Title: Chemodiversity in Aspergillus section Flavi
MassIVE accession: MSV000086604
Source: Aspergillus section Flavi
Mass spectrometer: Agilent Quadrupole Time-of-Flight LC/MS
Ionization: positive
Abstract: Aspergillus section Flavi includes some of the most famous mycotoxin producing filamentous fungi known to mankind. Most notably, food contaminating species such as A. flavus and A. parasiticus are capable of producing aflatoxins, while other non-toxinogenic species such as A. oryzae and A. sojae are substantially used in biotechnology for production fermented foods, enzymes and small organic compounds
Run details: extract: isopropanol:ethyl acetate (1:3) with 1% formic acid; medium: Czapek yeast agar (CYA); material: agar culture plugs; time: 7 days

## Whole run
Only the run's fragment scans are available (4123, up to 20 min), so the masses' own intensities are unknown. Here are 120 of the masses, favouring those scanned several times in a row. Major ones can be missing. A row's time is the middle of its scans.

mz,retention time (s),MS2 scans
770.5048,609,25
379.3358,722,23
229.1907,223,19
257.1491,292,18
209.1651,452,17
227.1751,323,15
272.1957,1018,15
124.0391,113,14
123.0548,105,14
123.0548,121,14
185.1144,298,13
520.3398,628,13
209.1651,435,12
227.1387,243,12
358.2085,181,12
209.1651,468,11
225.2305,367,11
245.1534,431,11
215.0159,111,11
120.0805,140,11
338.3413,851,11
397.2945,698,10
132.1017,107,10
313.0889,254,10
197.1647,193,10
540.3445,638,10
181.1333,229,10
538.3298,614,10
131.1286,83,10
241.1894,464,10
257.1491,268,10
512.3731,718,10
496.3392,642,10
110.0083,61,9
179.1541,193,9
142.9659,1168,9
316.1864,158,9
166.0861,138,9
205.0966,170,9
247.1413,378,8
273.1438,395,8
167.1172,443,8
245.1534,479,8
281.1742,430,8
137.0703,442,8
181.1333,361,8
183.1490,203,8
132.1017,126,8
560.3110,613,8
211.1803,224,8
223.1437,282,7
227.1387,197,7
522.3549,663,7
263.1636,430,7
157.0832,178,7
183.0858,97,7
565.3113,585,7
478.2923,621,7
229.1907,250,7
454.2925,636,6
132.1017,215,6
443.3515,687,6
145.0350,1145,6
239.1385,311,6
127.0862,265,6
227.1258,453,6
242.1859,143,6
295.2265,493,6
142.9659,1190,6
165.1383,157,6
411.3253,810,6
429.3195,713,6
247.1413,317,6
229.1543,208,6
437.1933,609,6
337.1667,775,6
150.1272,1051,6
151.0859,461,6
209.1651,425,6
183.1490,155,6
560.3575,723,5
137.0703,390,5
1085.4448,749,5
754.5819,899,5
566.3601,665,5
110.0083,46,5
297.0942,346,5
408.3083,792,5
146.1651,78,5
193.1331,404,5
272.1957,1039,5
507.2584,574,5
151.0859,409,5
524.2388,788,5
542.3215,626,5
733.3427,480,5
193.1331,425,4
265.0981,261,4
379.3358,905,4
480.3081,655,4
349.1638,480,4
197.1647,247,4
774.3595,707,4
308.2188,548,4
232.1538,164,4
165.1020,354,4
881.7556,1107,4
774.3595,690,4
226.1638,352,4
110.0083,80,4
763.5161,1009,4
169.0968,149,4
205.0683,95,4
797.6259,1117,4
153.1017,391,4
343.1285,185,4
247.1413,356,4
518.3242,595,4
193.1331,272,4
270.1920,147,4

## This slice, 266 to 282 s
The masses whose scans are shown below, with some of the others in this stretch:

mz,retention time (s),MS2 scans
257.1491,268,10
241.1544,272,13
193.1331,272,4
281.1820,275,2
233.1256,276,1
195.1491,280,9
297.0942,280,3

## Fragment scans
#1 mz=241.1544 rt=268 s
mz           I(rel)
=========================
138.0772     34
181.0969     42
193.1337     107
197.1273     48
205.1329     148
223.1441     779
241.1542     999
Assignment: Ion C12H21N2O3+, likely [M+H]+ of C12H20N2O3; structure open. Likely class: Diazines.
Assigned peaks: 181.0969 C9H13N2O2+ loss of C3H8O | 193.1337 C11H17N2O+ loss of CH4O2 | 197.1273 C10H17N2O2+ loss of C2H4O | 205.1329 C12H17N2O+ loss of 2 H2O | 223.1441 C12H19N2O2+ loss of H2O | 241.1542 C12H21N2O3+ (precursor)

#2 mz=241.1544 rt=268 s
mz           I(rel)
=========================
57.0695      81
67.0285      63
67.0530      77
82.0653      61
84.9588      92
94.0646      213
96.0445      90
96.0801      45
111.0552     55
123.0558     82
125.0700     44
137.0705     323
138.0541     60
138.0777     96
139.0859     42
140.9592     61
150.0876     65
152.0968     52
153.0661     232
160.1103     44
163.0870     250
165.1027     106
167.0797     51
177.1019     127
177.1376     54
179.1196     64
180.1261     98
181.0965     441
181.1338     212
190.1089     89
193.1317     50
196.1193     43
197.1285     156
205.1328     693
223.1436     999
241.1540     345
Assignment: Ion C12H21N2O3+, likely [M+H]+ of C12H20N2O3; structure open.
Ranked candidates for C12H20N2O3 [M+H]+: CCC(C)(O)c1cnc(CC(C)C)c(=O)n1O (10%) | Neohydroxyaspergillic Acid, CC(C)Cc1ncc(C(O)C(C)C)n(O)c1=O (8%) | CC(C)Cc1ncc(C(C)(O)C(C)O)[nH]c1=O (in silico) (7%) | not listed (75%)
Assigned peaks: 57.0695 C4H9+ | 67.0285 C3H3N2+ | 82.0653 C5H8N+ | 94.0646 C6H8N+ | 96.0445 C5H6NO+ | 96.0801 C6H10N+ | 111.0552 C5H7N2O+ | 123.0558 C6H7N2O+ | 125.0700 C6H9N2O+ | 137.0705 C7H9N2O+ | 138.0541 C7H8NO2+ | 139.0859 C7H11N2O+ | 153.0661 C7H9N2O2+ loss of C5H12O | 163.0870 C9H11N2O+ | 165.1027 C9H13N2O+ loss of C3H8O2 | 177.1019 C10H13N2O+ | 177.1376 C11H17N2+ loss of CH2O2 + H2O | 181.0965 C9H13N2O2+ loss of C3H8O | 181.1338 C10H17N2O+ loss of C2H4O2 | 197.1285 C10H17N2O2+ loss of C2H4O | 205.1328 C12H17N2O+ loss of 2 H2O | 223.1436 C12H19N2O2+ loss of H2O | 241.1540 C12H21N2O3+ (precursor)

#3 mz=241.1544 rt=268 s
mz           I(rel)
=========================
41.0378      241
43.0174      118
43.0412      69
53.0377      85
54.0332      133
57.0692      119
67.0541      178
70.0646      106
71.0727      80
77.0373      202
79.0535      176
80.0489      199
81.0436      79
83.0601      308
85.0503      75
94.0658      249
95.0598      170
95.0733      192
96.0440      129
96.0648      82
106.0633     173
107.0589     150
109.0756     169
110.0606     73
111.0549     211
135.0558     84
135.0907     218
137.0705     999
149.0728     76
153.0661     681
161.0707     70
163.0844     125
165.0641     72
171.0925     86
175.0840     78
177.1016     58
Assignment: Ion C12H21N2O3+, likely [M+H]+ of C12H20N2O3; structure open.
Ranked candidates for C12H20N2O3 [M+H]+: Pirbuterol, CC(C)(C)NCC(O)c1ccc(O)c(CO)n1 (26%) | Neohydroxyaspergillic Acid, CC(C)Cc1ncc(C(O)C(C)C)n(O)c1=O (11%) | CCCc1nc(C(=O)OCC)c(C(C)(C)O)[nH]1 (7%) | not listed (56%)
Assigned peaks: 41.0378 C3H5+ | 43.0174 C2H3O+ | 53.0377 C4H5+ | 54.0332 C3H4N+ | 57.0692 C4H9+ | 67.0541 C5H7+ | 70.0646 C4H8N+ | 79.0535 C6H7+ | 80.0489 C5H6N+ | 81.0436 C4H5N2+ | 83.0601 C4H7N2+ | 94.0658 C6H8N+ | 95.0598 C5H7N2+ | 96.0440 C5H6NO+ | 109.0756 C6H9N2+ | 110.0606 C6H8NO+ | 111.0549 C5H7N2O+ | 135.0907 C8H11N2+ | 137.0705 C7H9N2O+ | 153.0661 C7H9N2O2+ loss of C5H12O | 161.0707 C9H9N2O+ | 177.1016 C10H13N2O+

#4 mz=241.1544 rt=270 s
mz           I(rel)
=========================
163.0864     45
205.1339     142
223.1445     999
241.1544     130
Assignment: Ion C12H21N2O3+, likely [M+H]+ of C12H20N2O3; structure open.
Assigned peaks: 163.0864 C9H11N2O+ | 205.1339 C12H17N2O+ loss of 2 H2O | 223.1445 C12H19N2O2+ loss of H2O | 241.1544 C12H21N2O3+ (precursor)

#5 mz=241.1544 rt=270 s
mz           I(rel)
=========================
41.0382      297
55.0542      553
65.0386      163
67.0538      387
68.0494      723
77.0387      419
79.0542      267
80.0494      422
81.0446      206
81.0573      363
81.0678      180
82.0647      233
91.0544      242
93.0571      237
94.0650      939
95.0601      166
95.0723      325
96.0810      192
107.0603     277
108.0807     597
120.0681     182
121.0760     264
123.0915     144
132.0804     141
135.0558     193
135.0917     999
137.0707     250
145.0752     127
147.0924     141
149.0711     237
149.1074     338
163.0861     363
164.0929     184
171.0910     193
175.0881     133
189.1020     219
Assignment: Ion C12H21N2O3+, likely [M+H]+ of C12H20N2O3; structure open.
Assigned peaks: 41.0382 C3H5+ | 55.0542 C4H7+ | 65.0386 C5H5+ | 67.0538 C5H7+ | 68.0494 C4H6N+ | 77.0387 C6H5+ | 79.0542 C6H7+ | 80.0494 C5H6N+ | 81.0446 C4H5N2+ | 82.0647 C5H8N+ | 91.0544 C7H7+ | 93.0571 C6H7N+• | 94.0650 C6H8N+ | 95.0601 C5H7N2+ | 96.0810 C6H10N+ | 107.0603 C6H7N2+ | 108.0807 C7H10N+ | 120.0681 C7H8N2+• | 121.0760 C7H9N2+ | 123.0915 C7H11N2+ | 132.0804 C9H10N+ | 135.0917 C8H11N2+ | 137.0707 C7H9N2O+ | 145.0752 C9H9N2+ | 149.1074 C9H13N2+ loss of C3H8O3 | 163.0861 C9H11N2O+ | 171.0910 C11H11N2+ | 189.1020 C11H13N2O+

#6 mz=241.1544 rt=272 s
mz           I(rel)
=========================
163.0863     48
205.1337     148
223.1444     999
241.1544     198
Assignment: Ion C12H21N2O3+, likely [M+H]+ of C12H20N2O3; structure open.
Assigned peaks: 163.0863 C9H11N2O+ | 205.1337 C12H17N2O+ loss of 2 H2O | 223.1444 C12H19N2O2+ loss of H2O | 241.1544 C12H21N2O3+ (precursor)

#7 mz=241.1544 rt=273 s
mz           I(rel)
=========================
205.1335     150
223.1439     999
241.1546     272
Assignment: Ion C12H21N2O3+, likely [M+H]+ of C12H20N2O3; structure open.
Assigned peaks: 205.1335 C12H17N2O+ loss of 2 H2O | 223.1439 C12H19N2O2+ loss of H2O | 241.1546 C12H21N2O3+ (precursor)

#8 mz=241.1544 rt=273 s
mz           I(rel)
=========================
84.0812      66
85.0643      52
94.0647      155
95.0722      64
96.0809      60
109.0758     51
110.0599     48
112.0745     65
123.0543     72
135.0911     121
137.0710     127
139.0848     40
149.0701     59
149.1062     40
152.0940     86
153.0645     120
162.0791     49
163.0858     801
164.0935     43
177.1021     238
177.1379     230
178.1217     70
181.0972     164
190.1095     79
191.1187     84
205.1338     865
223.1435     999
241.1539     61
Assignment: Ion C12H21N2O3+, likely [M+H]+ of C12H20N2O3; structure open.
Ranked candidates for C12H20N2O3 [M+H]+: CCC(C)(O)c1cnc(CC(C)C)c(=O)n1O (24%) | CCC(C)(O)c1cnc(C(O)C(C)C)c(=O)[nH]1 (in silico) (3%) | not listed (73%)
Assigned peaks: 84.0812 C5H10N+ | 85.0643 C5H9O+ | 94.0647 C6H8N+ | 96.0809 C6H10N+ | 109.0758 C6H9N2+ | 110.0599 C6H8NO+ | 112.0745 C6H10NO+ | 123.0543 C6H7N2O+ | 135.0911 C8H11N2+ | 137.0710 C7H9N2O+ | 149.1062 C9H13N2+ loss of C3H8O3 | 153.0645 C7H9N2O2+ loss of C5H12O | 163.0858 C9H11N2O+ | 177.1021 C10H13N2O+ | 177.1379 C11H17N2+ loss of CH2O2 + H2O | 178.1217 C11H16NO+ loss of CH5NO2 | 181.0972 C9H13N2O2+ loss of C3H8O | 205.1338 C12H17N2O+ loss of 2 H2O | 223.1435 C12H19N2O2+ loss of H2O | 241.1539 C12H21N2O3+ (precursor)

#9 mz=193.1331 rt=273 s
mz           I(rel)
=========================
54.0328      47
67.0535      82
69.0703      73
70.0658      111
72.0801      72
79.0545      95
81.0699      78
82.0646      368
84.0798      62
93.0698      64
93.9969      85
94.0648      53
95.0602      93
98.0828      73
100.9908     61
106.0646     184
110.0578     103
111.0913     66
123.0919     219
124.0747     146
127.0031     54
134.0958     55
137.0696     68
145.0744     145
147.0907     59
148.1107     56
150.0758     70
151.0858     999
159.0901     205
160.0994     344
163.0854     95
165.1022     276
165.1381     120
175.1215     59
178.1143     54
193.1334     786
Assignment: The ion is C11H17N2O+.
Assigned peaks: 54.0328 C3H4N+ | 67.0535 C5H7+ | 69.0703 C5H9+ | 70.0658 C4H8N+ | 72.0801 C4H10N+ | 79.0545 C6H7+ | 81.0699 C6H9+ | 82.0646 C5H8N+ | 84.0798 C5H10N+ | 93.0698 C7H9+ | 94.0648 C6H8N+ loss of C5H9NO | 95.0602 C5H7N2+ loss of C6H10O | 106.0646 C7H8N+ loss of C4H9NO | 111.0913 C6H11N2+ loss of C5H6O | 123.0919 C7H11N2+ loss of C4H6O | 124.0747 C7H10NO+ loss of C4H7N | 134.0958 C9H12N+ loss of C2H5NO | 137.0696 C7H9N2O+ loss of C4H8 | 147.0907 C9H11N2+ loss of C2H6O | 151.0858 C8H11N2O+ loss of C3H6 | 160.0994 C10H12N2+• | 163.0854 C9H11N2O+ loss of C2H6 | 165.1022 C9H13N2O+ loss of C2H4 | 165.1381 C10H17N2+ loss of CO | 193.1334 C11H17N2O+ (precursor)

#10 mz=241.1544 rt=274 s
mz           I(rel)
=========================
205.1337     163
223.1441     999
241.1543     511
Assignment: Ion C12H21N2O3+, likely [M+H]+ of C12H20N2O3; structure open.
Assigned peaks: 205.1337 C12H17N2O+ loss of 2 H2O | 223.1441 C12H19N2O2+ loss of H2O | 241.1543 C12H21N2O3+ (precursor)

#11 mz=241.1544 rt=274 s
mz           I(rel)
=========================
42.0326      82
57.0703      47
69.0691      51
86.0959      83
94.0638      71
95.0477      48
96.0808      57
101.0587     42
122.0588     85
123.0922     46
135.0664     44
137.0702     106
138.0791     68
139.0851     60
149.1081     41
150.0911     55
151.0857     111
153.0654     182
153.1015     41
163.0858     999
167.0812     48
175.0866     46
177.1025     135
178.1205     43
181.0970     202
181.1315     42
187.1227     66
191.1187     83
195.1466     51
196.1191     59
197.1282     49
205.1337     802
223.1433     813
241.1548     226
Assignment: Ion C12H21N2O3+, likely [M+H]+ of C12H20N2O3; structure open. Likely class: Diazines.
Ranked candidates for C12H20N2O3 [M+H]+: CCC(C)(O)c1cnc(CC(C)C)c(=O)n1O (28%) | CC(C)Cc1ncc(C(C)(O)C(C)O)[nH]c1=O (in silico) (3%) | not listed (69%)
Assigned peaks: 57.0703 C4H9+ | 69.0691 C5H9+ | 86.0959 C5H12N+ | 96.0808 C6H10N+ | 101.0587 C5H9O2+ | 122.0588 C7H8NO+ | 123.0922 C7H11N2+ | 137.0702 C7H9N2O+ | 150.0911 C9H12NO+ loss of C3H9NO2 | 151.0857 C8H11N2O+ loss of C4H10O2 | 153.0654 C7H9N2O2+ loss of C5H12O | 153.1015 C8H13N2O+ loss of C4H8O2 | 163.0858 C9H11N2O+ | 167.0812 C8H11N2O2+ loss of C4H10O | 175.0866 C10H11N2O+ | 177.1025 C10H13N2O+ | 181.0970 C9H13N2O2+ loss of C3H8O | 187.1227 C12H15N2+ loss of 3 H2O | 197.1282 C10H17N2O2+ loss of C2H4O | 205.1337 C12H17N2O+ loss of 2 H2O | 223.1433 C12H19N2O2+ loss of H2O | 241.1548 C12H21N2O3+ (precursor)

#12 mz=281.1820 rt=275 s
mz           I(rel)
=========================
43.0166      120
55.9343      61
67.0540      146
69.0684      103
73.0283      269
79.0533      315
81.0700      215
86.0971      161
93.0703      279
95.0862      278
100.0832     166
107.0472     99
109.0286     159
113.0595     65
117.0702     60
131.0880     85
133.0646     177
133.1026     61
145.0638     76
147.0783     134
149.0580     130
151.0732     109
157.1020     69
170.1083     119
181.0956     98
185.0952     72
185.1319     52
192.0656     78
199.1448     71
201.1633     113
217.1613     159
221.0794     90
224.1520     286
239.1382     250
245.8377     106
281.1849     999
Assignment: Small ions: 113.0595 C6H9O2+, 86.0971 C5H12N+, 81.0700 C6H9+, 79.0533 C6H7+, 73.0283 C3H5O2+, 67.0540 C5H7+. Possible markers: 86.0971 (leucine or isoleucine immonium).

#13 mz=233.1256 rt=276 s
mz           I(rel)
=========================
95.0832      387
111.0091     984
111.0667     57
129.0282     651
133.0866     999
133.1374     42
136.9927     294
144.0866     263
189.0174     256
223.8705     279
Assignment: The ion is C11H18N2NaO2+. Another ion of the same compound would help confirm this.

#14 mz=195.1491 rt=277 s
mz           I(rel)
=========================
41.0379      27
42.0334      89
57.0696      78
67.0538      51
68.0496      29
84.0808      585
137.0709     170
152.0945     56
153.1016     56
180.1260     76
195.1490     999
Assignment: The ion is C11H19N2O+.
Assigned peaks: 41.0379 C3H5+ | 42.0334 C2H4N+ | 57.0696 C4H9+ | 67.0538 C5H7+ | 68.0496 C4H6N+ | 84.0808 C5H10N+ | 137.0709 C7H9N2O+ loss of C4H10 | 153.1016 C8H13N2O+ loss of C3H6 | 180.1260 C10H16N2O+• | 195.1490 C11H19N2O+ (precursor)

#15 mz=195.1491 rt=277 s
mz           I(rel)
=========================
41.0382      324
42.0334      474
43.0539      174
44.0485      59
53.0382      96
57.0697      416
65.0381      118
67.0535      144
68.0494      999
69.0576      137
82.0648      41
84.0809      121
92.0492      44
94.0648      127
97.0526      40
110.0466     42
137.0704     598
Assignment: The ion is C11H19N2O+.
Assigned peaks: 41.0382 C3H5+ | 42.0334 C2H4N+ | 43.0539 C3H7+ | 44.0485 C2H6N+ | 53.0382 C4H5+ | 57.0697 C4H9+ | 65.0381 C5H5+ | 67.0535 C5H7+ | 68.0494 C4H6N+ | 82.0648 C5H8N+ | 84.0809 C5H10N+ | 92.0492 C6H6N+ | 94.0648 C6H8N+ | 137.0704 C7H9N2O+ loss of C4H10

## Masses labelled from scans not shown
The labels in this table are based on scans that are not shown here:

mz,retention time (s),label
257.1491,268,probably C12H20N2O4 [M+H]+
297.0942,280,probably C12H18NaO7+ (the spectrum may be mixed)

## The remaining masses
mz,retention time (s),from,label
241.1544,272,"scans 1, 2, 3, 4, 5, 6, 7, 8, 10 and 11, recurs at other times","probably C12H20N2O3 [M+H]+ (perhaps background, or a peak's tail)"
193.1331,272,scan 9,C11H17N2O+
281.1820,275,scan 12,unlabelled
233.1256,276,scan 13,probably C11H18N2NaO2+
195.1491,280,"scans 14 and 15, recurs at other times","C11H19N2O+ (perhaps background, or a peak's tail)"